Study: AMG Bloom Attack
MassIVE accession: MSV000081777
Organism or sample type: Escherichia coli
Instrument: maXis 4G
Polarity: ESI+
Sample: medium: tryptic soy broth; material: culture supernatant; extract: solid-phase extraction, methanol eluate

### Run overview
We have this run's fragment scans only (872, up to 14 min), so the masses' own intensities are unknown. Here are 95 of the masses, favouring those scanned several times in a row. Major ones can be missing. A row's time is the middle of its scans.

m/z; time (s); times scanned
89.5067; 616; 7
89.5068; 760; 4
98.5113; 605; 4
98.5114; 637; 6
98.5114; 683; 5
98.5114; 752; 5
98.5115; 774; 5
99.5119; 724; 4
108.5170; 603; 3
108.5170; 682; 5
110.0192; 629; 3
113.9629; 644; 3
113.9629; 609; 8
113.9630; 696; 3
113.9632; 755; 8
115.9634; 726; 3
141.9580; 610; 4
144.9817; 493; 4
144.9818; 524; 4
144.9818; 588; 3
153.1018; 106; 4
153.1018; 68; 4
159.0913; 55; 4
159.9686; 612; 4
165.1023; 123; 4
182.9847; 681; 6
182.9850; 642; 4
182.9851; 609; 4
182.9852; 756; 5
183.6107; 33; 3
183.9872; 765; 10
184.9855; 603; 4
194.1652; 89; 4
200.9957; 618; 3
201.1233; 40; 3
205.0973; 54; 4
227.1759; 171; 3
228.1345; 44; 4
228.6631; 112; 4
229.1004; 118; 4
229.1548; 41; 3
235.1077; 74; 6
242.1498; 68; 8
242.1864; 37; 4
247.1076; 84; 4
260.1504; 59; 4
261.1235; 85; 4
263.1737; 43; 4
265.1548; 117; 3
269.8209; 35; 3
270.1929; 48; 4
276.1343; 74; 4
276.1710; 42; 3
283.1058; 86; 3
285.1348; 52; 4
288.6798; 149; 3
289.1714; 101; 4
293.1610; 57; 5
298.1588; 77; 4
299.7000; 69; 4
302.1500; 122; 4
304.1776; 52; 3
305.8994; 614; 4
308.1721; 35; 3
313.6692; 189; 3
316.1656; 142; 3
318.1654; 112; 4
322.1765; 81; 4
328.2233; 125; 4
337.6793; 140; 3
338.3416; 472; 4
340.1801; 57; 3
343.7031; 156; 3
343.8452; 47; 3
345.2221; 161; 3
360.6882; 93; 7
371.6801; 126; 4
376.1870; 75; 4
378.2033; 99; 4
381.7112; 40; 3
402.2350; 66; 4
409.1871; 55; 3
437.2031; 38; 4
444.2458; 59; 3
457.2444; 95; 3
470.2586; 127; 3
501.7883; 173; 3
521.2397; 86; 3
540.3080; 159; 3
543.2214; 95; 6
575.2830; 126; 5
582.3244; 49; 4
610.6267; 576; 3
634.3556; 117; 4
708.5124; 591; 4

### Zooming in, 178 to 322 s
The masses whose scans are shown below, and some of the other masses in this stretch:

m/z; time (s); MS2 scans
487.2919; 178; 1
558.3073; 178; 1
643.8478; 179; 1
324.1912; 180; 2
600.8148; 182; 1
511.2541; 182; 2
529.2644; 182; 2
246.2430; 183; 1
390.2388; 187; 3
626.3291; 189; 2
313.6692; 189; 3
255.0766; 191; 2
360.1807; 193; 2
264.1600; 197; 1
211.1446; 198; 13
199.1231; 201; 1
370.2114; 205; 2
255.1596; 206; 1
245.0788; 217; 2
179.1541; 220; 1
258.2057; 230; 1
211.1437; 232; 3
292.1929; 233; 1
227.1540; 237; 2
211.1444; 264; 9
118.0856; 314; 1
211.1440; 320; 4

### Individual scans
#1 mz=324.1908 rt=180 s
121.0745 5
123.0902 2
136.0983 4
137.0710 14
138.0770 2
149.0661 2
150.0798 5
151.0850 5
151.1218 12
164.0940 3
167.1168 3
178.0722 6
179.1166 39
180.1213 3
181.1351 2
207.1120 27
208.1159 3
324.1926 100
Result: Ion C16H26N3O4+, likely [M+H]+ of C16H25N3O4; structure open. (p = 0.87).
Fragment ions: 121.0745: C7H9N2+; 123.0902: C7H11N2+; 137.0710: C7H9N2O+; 151.0850: C8H11N2O+; 151.1218: C9H15N2+; 167.1168: C9H15N2O+; 179.1166: C10H15N2O+; 207.1120: C11H15N2O2+; 324.1926: C16H26N3O4+ (precursor)

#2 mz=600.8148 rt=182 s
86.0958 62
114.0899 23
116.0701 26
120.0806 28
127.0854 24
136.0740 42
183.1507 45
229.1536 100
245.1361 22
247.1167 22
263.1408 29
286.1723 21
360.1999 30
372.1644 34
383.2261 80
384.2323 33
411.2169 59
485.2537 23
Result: By mass alone: 116.0701 C5H10NO2+, 86.0958 C5H12N+.

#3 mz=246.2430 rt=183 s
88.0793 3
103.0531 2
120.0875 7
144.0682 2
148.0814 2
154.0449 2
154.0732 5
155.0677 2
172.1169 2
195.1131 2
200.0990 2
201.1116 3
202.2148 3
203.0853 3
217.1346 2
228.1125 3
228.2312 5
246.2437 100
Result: Tentative composition C14H32NO2+.

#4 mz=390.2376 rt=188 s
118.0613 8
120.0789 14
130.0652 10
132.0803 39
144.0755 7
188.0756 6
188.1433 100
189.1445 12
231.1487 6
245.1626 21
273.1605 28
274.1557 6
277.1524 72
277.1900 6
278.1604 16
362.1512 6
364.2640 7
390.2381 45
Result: Tentative composition C21H32N3O4+. (p = 0.78).
Fragment ions: 118.0613: C3H8N3O2+; 120.0789: C8H10N+; 130.0652: C9H8N+; 132.0803: C9H10N+; 144.0755: C5H10N3O2+; 188.1433: C13H18N+; 231.1487: C14H19N2O+; 245.1626: C15H21N2O+; 273.1605: C16H21N2O2+; 277.1524: C15H21N2O3+; 277.1900: C16H25N2O2+; 390.2381: C21H32N3O4+ (precursor)

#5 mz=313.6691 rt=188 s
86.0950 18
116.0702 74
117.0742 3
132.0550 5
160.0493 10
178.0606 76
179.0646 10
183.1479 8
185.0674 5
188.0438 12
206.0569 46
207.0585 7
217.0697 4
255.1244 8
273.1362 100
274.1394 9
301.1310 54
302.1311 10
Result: By mass alone: 86.0950 C5H12N+.

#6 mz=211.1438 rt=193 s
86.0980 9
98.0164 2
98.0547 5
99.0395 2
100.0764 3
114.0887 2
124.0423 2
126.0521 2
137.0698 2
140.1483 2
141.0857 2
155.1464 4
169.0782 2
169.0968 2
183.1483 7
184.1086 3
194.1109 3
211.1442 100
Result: The ion is C11H19N2O2+. This scan alone may not settle the call.

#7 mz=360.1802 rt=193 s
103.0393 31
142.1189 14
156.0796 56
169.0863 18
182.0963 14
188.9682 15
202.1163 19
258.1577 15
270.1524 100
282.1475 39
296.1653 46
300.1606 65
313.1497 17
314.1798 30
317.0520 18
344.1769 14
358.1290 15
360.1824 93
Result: Tentative composition C20H26NO5+. This scan alone may not settle the call.

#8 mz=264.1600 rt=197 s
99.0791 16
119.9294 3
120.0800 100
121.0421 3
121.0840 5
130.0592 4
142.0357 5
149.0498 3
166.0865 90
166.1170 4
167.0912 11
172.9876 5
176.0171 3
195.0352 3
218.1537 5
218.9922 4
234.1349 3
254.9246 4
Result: Tentatively Phe-C6:0, CCCCCC(=O)NC(Cc1ccccc1)C(=O)O or a related isomer (C15H21NO3, [M+H]+). (p = 0.53). Class: Carboxylic acids and derivatives. This scan alone may not settle the call.
Structure candidates for C15H21NO3 [M+H]+, most likely first: Phe-C6:0, CCCCCC(=O)NC(Cc1ccccc1)C(=O)O (39%); 2-(4-methylpentanoylamino)-3-phenylpropanoic acid, CC(C)CCC(=O)NC(Cc1ccccc1)C(=O)O (15%); none of these (46%)
Fragment ions: 99.0791: C6H11O+; 120.0800: C8H10N+; 166.0865: C9H12NO2+; 218.1537: C14H20NO+

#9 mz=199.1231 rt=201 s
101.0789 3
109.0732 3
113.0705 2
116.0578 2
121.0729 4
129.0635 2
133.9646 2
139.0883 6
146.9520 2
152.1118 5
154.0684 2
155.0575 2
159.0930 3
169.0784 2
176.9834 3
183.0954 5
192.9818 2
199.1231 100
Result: The ion is C13H15N2+. This scan alone may not settle the call.

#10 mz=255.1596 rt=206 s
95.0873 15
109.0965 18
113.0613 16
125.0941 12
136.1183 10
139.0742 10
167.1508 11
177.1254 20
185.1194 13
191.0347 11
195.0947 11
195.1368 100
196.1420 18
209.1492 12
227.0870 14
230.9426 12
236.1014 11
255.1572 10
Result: Tentative composition C14H23O4+.

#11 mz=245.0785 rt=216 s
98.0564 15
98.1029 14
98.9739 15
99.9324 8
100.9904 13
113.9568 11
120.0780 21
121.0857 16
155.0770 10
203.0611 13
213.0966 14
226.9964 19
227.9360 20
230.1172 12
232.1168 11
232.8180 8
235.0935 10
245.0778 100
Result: The ion is C12H14NaO4+. This ion alone may not settle the call.

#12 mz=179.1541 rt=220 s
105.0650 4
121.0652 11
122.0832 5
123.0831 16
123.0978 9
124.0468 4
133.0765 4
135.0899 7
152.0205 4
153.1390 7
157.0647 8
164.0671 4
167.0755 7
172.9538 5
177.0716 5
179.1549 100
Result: The ion is C11H19N2+. This scan alone may not settle the call.

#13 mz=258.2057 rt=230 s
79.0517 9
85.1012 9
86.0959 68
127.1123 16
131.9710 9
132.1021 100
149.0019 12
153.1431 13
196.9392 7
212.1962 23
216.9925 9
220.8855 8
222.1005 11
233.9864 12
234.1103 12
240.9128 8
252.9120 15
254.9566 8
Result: Tentatively Leu-C8:0, CCCCCCCC(=O)NC(CC(C)C)C(=O)O or a related isomer (C14H27NO3, [M+H]+). (p = 0.54). Class: Carboxylic acids and derivatives. This scan alone may not settle the call.
Structure candidates for C14H27NO3 [M+H]+, most likely first: Leu-C8:0, CCCCCCCC(=O)NC(CC(C)C)C(=O)O (17%); 2-(octanoylamino)hexanoic acid, CCCCCCCC(=O)NC(CCCC)C(=O)O (7%); 2-(6-methylheptanoylamino)hexanoic acid, CCCCC(NC(=O)CCCCC(C)C)C(=O)O (3%); none of these (73%)
Fragment ions: 85.1012: C6H13+; 86.0959: C5H12N+; 127.1123: C8H15O+; 132.1021: C6H14NO2+

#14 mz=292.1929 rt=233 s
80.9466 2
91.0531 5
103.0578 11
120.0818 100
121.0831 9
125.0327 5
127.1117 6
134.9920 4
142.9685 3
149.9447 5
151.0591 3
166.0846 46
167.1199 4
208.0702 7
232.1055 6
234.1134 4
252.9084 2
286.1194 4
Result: Ion C17H26NO3+, likely [M+H]+ of C17H25NO3; structure open. This scan alone may not settle the call. (p = 0.90).
Structure candidates for C17H25NO3 [M+H]+, most likely first: Phe-C8:0, CCCCCCCC(=O)NC(Cc1ccccc1)C(=O)O (19%); CC(C)CCCCC(=O)NC(Cc1ccccc1)C(=O)O (in silico) (3%); none of these (78%)
Fragment ions: 91.0531: C7H7+; 120.0818: C8H10N+; 127.1117: C8H15O+; 166.0846: C9H12NO2+

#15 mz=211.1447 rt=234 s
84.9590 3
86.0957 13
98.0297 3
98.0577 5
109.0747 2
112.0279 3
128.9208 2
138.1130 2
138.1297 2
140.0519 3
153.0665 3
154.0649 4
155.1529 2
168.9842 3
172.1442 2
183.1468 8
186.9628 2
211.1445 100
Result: Tentative composition C11H19N2O2+.

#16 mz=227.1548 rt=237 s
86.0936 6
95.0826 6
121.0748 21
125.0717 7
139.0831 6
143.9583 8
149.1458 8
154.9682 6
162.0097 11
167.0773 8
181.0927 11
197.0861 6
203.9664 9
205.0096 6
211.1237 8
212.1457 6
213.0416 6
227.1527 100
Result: Tentative composition C15H19N2+.

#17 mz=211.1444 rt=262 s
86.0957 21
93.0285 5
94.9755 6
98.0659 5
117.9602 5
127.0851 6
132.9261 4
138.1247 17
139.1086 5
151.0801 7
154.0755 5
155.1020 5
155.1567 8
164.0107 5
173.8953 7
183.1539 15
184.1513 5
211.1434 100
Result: Tentatively Cyclo(proline-leucine), CC(C)CC1NC(=O)C2CCCN2C1=O or a related isomer (C11H18N2O2, [M+H]+).

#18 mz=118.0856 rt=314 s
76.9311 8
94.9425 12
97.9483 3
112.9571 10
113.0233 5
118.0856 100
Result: Tentative composition C5H12NO2+.

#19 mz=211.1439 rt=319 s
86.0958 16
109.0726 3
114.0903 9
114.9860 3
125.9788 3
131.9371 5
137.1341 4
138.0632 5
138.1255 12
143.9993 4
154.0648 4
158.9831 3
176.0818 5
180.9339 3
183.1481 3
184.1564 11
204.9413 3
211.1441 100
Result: Tentatively Cyclo(proline-leucine), CC(C)CC1NC(=O)C2CCCN2C1=O or a related isomer (C11H18N2O2, [M+H]+).

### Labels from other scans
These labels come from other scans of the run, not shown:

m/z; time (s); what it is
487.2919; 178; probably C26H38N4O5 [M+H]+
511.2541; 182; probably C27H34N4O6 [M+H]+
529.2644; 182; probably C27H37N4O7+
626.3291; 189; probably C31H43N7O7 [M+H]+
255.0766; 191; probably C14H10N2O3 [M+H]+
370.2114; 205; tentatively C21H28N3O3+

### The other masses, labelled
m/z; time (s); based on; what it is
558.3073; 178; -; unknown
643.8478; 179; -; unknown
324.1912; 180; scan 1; probably C16H25N3O4 [M+H]+
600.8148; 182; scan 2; unknown
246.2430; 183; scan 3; tentatively C14H32NO2+
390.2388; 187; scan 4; tentatively C21H32N3O4+
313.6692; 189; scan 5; unknown
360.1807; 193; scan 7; tentatively C20H26NO5+
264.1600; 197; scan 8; tentatively Phe-C6:0 or an isomer, C15H21NO3 [M+H]+
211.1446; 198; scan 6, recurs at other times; probably C11H19N2O2+ (perhaps background, or a peak's tail)
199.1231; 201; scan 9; probably C13H15N2+
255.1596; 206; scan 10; tentatively C14H23O4+
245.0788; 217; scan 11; probably C12H14NaO4+
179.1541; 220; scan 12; probably C11H19N2+
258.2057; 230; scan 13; tentatively Leu-C8:0 or an isomer, C14H27NO3 [M+H]+
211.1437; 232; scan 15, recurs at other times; tentatively C11H19N2O2+ (perhaps background, or a peak's tail)
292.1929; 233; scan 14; probably C17H25NO3 [M+H]+
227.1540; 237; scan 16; tentatively C15H19N2+
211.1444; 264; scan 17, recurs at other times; tentatively Cyclo(proline-leucine) or an isomer, C11H18N2O2 [M+H]+ (perhaps background, or a peak's tail)
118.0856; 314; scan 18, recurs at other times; tentatively C5H12NO2+ (perhaps background, or a peak's tail)
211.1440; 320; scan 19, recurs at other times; tentatively Cyclo(proline-leucine) or an isomer, C11H18N2O2 [M+H]+ (perhaps background, or a peak's tail)